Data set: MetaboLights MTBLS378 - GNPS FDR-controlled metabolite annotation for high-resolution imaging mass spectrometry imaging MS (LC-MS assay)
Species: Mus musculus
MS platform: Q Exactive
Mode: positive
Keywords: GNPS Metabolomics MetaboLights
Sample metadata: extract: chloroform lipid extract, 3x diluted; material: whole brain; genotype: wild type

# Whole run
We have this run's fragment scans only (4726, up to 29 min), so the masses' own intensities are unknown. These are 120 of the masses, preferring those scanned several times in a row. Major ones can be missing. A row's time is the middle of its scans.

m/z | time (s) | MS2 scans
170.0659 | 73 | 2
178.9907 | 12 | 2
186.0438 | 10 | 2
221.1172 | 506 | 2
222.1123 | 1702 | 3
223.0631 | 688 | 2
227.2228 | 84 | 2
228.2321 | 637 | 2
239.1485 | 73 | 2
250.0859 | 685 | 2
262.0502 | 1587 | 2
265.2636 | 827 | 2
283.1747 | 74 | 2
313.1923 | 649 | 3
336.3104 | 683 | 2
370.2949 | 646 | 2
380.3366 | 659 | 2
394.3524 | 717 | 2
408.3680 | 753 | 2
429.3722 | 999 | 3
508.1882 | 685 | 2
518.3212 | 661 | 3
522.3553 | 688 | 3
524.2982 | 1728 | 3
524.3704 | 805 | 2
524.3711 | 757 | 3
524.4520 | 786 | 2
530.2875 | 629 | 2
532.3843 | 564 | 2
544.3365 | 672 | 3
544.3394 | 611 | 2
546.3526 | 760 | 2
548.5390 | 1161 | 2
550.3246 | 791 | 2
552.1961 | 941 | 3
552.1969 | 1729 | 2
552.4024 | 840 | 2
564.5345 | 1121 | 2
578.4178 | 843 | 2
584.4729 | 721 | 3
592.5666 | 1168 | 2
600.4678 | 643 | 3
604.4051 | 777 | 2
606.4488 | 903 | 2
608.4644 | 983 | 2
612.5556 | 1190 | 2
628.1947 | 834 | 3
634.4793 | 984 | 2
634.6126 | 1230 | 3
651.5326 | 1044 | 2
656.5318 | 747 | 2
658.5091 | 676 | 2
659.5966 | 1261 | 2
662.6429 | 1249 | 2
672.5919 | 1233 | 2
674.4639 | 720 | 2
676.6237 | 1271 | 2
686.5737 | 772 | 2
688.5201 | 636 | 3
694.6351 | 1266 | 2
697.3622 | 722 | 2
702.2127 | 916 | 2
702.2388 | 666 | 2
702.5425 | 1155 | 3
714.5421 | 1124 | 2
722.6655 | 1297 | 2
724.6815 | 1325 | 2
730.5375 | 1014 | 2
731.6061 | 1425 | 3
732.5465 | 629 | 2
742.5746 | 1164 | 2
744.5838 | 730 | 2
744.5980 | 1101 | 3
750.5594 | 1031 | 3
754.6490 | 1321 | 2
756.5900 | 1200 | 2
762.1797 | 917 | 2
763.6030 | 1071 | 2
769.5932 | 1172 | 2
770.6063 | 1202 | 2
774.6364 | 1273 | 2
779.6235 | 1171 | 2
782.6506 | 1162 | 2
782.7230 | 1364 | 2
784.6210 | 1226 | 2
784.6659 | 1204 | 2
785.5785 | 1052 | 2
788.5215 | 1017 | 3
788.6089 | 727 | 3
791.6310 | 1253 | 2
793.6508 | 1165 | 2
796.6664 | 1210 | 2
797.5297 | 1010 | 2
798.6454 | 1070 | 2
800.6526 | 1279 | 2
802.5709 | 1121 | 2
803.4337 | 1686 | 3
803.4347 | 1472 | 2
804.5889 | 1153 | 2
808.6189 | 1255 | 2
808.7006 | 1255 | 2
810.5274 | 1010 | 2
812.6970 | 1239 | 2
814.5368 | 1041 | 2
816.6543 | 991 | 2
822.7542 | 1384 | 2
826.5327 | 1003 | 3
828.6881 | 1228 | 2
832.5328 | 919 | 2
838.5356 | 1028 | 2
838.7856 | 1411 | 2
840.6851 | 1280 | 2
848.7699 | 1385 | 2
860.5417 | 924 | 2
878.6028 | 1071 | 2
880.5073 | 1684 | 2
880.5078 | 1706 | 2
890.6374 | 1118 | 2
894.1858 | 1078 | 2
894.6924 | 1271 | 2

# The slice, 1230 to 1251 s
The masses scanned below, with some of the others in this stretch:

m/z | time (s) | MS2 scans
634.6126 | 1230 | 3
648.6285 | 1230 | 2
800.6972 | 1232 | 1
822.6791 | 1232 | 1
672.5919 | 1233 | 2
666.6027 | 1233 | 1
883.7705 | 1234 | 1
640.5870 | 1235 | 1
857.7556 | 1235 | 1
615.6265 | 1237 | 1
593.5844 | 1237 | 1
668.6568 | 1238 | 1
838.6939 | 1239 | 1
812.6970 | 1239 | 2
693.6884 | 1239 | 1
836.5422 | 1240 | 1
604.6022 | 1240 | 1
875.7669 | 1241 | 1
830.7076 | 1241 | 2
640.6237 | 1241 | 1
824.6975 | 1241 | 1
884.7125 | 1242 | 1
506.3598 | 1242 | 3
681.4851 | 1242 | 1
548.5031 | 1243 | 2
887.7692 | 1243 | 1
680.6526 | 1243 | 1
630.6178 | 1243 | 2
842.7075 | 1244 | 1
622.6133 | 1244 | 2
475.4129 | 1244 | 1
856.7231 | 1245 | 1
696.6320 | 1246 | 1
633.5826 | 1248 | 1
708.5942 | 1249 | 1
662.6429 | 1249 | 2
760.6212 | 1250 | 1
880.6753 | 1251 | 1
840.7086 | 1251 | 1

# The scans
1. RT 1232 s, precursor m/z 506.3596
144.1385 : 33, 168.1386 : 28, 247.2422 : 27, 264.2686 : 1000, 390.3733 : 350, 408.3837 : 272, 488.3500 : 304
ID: Probably CerP 26:1;O2, C26H52NO6P, as [M+H]+. Confidence 0.80.
Annotated peaks: 264.2686 = C18H34N+ | 408.3837 = C26H50NO2+ loss of H3PO4 | 488.3500 = C26H51NO5P+ loss of H2O

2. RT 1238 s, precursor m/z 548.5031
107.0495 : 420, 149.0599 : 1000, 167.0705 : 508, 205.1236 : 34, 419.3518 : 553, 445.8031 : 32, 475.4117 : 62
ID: [M+NH4]+ of C35H62O3; probably Irganox 1076, CCCCCCCCCCCCCCCCCCOC(=O)CCc1cc(C(C)(C)C)c(O)c(C(C)(C)C)c1 or a near isomer. Confidence 0.73.
Annotated peaks: 107.0495 = C7H7O+ | 149.0599 = C9H9O2+ | 167.0705 = C9H11O3+ | 419.3518 = C27H47O3+

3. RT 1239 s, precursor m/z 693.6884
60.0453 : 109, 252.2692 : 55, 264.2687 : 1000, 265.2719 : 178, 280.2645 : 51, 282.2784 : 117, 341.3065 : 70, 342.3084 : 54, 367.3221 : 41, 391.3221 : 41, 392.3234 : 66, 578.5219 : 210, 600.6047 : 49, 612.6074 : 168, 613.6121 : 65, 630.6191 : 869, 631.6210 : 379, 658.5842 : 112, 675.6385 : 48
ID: A weak lead: Cer 44:2;O2, C44H85NO3, [M+NH4]+. Confidence 0.63.
Annotated peaks: 60.0453 = C2H6NO+ | 252.2692 = C17H34N+ | 264.2687 = C18H34N+ | 280.2645 = C18H34NO+ | 282.2784 = C18H36NO+ | 341.3065 = C21H41O3+ | 367.3221 = C23H43O3+ | 612.6074 = C42H78NO+ | 630.6191 = C42H80NO2+

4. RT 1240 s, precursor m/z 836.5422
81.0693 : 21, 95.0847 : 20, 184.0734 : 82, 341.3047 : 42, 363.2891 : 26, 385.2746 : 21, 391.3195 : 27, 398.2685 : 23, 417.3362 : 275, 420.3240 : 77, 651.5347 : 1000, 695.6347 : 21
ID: Fragments are those of a phosphatidylserine. Mass fits PS 40:6, C46H78NO10P, as [M+H]+. Only the total of carbons and double bonds is known.
Annotated peaks: 341.3047 = C21H41O3+ | 417.3362 = C27H45O3+ | 420.3240 = C22H47NO4P+

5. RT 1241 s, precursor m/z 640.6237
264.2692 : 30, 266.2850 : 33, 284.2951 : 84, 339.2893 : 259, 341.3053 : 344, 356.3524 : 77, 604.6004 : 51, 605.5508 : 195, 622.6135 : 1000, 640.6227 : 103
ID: A weak lead: Cer 40:0;O3, C40H81NO4, [M+H]+. Confidence 0.61.
Annotated peaks: 284.2951 = C18H38NO+ | 339.2893 = C21H39O3+ | 341.3053 = C21H41O3+ | 356.3524 = C22H46NO2+ | 604.6004 = C40H78NO2+ loss of 2 H2O | 622.6135 = C40H80NO3+ loss of H2O | 640.6227 = precursor

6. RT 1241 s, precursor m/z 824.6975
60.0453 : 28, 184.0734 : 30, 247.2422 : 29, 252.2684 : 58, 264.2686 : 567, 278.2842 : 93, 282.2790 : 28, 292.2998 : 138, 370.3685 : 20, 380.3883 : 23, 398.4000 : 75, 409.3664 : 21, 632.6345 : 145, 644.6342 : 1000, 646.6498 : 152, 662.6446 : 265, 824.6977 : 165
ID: [M+H]+ of HexCer 18:1;O2/25:1, C49H93NO8 (rule-based lipid annotation). Double-bond positions are not determined.
Annotated peaks: 252.2684 = C17H34N+ | 264.2686 = C18H34N+ | 278.2842 = C19H36N+ | 292.2998 = C20H38N+ | 398.4000 = C25H52NO2+ | 632.6345 = C42H82NO2+ | 644.6342 = C43H82NO2+ | 646.6498 = C43H84NO2+ | 662.6446 = C43H84NO3+ | 824.6977 = precursor

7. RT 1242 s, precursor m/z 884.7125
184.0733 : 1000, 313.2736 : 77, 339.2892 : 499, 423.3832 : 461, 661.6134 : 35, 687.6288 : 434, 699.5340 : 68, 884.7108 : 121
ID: Tentative composition C51H99NO8P+. A better scan would help confirm this. Confidence 0.71.
Annotated peaks: 313.2736 = C19H37O3+ | 339.2892 = C21H39O3+ | 423.3832 = C27H51O3+ | 687.6288 = C45H83O4+ | 699.5340 = C40H76O7P+ | 884.7108 = precursor

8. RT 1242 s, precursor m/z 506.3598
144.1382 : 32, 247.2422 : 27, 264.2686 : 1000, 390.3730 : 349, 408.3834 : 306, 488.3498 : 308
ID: Probably CerP 26:1;O2, C26H52NO6P, as [M+H]+. Confidence 0.80.
Annotated peaks: 264.2686 = C18H34N+ | 408.3834 = C26H50NO2+ loss of H3PO4 | 488.3498 = C26H51NO5P+ loss of H2O

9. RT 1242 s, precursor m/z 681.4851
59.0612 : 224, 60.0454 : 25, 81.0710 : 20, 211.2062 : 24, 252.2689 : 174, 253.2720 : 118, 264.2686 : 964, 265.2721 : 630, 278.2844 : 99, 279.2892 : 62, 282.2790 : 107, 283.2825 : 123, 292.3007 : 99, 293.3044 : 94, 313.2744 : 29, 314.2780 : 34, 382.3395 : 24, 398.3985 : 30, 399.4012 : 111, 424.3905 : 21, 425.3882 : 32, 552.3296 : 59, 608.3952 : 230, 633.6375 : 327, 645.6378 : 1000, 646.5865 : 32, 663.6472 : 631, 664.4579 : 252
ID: Tentative composition C42H67NO4P+. What was isolated is the M+1 isotope of that ion.

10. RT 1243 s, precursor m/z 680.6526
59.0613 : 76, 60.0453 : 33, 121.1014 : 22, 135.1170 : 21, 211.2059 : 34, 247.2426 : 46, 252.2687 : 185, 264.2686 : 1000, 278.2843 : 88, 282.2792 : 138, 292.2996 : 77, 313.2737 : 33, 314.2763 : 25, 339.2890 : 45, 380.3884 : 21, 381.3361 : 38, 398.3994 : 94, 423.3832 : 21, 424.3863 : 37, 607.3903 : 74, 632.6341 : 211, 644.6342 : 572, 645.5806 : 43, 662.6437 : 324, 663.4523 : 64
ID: C43H86NO4+; most likely C43H85NO4 as [M+H]+. No structure assigned. Confidence 0.95.
Annotated peaks: 247.2426 = C18H31+ | 252.2687 = C17H34N+ | 264.2686 = C18H34N+ | 278.2843 = C19H36N+ | 282.2792 = C18H36NO+ | 292.2996 = C20H38N+ | 339.2890 = C21H39O3+ | 398.3994 = C25H52NO2+ | 632.6341 = C42H82NO2+ loss of CH4O2 | 644.6342 = C43H82NO2+ loss of 2 H2O | 662.6437 = C43H84NO3+ loss of H2O

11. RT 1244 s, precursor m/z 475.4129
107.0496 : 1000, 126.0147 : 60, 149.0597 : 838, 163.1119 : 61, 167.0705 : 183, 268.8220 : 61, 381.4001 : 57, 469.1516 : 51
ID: [M+H]+ of C31H54O3; probably octadecyl 3-(3-tert-butyl-4-hydroxyphenyl)propanoate, CCCCCCCCCCCCCCCCCCOC(=O)CCc1ccc(O)c(C(C)(C)C)c1 or a near isomer. Confidence 0.70.
Annotated peaks: 107.0496 = C7H7O+ | 149.0597 = C9H9O2+ | 163.1119 = C11H15O+ | 167.0705 = C9H11O3+

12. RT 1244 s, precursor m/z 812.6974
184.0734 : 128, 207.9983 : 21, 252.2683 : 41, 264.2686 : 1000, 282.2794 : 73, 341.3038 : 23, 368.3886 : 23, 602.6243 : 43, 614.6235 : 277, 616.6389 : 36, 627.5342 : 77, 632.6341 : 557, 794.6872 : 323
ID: Fragments are those of a hexosylceramide. Mass fits HexCer 18:1;O2/24:0, C48H93NO8, as [M+H]+. Double-bond positions are not determined.
Annotated peaks: 252.2683 = C17H34N+ | 264.2686 = C18H34N+ | 282.2794 = C18H36NO+ | 602.6243 = C41H80NO+ | 614.6235 = C42H80NO+ | 632.6341 = C42H82NO2+ | 794.6872 = C48H92NO7+ loss of H2O

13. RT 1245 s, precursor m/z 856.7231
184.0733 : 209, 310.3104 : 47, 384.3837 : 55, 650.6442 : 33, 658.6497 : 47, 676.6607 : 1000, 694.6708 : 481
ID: Lipid HexCer 44:0;O4 (C50H99NO10, [M+H-H2O]+); chains and positions are not fixed. Confidence 0.97.
Annotated peaks: 310.3104 = C20H40NO+ | 384.3837 = C24H50NO2+ | 658.6497 = C44H84NO2+ | 676.6607 = C44H86NO3+ | 694.6708 = C44H88NO4+

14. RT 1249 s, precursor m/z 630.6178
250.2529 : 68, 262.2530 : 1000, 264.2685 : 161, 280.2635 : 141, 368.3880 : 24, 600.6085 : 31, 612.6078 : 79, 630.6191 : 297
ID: Composition C42H80NO2+; not identified further. Confidence 1.00.
Annotated peaks: 250.2529 = C17H32N+ | 262.2530 = C18H32N+ | 264.2685 = C18H34N+ | 280.2635 = C18H34NO+ | 612.6078 = C42H78NO+ loss of H2O | 630.6191 = precursor

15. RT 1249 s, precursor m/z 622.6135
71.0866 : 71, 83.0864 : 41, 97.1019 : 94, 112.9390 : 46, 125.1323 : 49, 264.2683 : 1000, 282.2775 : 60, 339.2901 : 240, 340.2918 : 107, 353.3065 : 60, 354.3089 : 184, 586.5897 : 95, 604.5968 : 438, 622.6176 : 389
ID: Elutes with scan 5, and together they fit one molecule, C40H81NO4, as [M+H]+ there and [M+H-H2O]+ here. Going by this scan only: ceramide; Cer 18:1;O2/22:0; C40H79NO3; [M+H]+. Double-bond positions are not determined.
Annotated peaks: 83.0864 = C6H11+ | 97.1019 = C7H13+ | 125.1323 = C9H17+ | 264.2683 = C18H34N+ | 339.2901 = C21H39O3+ | 353.3065 = C22H41O3+ | 586.5897 = C40H76NO+ loss of 2 H2O | 622.6176 = precursor

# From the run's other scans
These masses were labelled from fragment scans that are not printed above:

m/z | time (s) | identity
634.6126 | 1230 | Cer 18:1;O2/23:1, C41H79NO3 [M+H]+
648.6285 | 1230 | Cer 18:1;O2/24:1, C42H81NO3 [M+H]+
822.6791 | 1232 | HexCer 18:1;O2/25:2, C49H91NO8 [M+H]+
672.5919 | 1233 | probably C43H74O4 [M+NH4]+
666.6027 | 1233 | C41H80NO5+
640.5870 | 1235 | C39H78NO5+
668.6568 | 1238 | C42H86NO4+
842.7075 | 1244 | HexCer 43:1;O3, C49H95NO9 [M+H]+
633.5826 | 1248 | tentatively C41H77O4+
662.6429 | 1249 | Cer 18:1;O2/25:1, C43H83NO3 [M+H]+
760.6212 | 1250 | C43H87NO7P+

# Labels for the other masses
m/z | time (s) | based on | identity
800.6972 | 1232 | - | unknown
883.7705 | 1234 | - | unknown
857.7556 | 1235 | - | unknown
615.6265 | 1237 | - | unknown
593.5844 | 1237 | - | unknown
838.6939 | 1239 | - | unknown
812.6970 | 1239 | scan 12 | HexCer 18:1;O2/24:0, C48H93NO8 [M+H]+
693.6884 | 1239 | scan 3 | tentatively Cer 44:2;O2, C44H85NO3 [M+NH4]+
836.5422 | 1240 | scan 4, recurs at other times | PS 40:6, C46H78NO10P [M+H]+ (perhaps background, or a peak's tail)
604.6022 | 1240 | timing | probably [M+H-H2O]+ of the molecule that gives 622.6133 (Cer 18:1;O2/22:0)
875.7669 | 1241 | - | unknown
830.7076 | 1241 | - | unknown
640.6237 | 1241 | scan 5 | tentatively Cer 40:0;O3, C40H81NO4 [M+H]+
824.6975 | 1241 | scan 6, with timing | HexCer 18:1;O2/25:1, C49H93NO8 [M+H]+, though it may just be [M+H-H2O]+ of the molecule that gives 842.7075 (HexCer 43:1;O3)
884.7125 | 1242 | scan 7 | tentatively C51H99NO8P+
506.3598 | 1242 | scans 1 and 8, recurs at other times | likely CerP 26:1;O2, C26H52NO6P [M+H]+, often an added standard (perhaps background, or a peak's tail)
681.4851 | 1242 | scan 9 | perhaps an isotope peak of C42H67NO4P+
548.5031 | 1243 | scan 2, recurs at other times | likely Irganox 1076 or an isomer, C35H62O3 [M+NH4]+, usually a lab contaminant (perhaps background, or a peak's tail)
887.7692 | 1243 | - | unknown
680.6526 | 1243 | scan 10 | probably C43H85NO4 [M+H]+
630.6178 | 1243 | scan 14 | C42H80NO2+
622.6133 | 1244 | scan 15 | Cer 18:1;O2/22:0, C40H79NO3 [M+H]+
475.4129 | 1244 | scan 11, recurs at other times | likely octadecyl 3-(3-tert-butyl-4-hydroxyphenyl)propanoate or an isomer, C31H54O3 [M+H]+, usually a lab contaminant (perhaps background, or a peak's tail)
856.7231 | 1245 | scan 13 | HexCer 44:0;O4, C50H99NO10 [M+H-H2O]+
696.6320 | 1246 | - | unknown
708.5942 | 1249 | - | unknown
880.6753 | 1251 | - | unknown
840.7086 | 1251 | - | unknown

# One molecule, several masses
- At 1244 s, 2 masses probably come from one molecule, Cer 18:1;O2/22:0 (C40H79NO3): 622.6133 [M+H]+ and 604.6022 [M+H-H2O]+.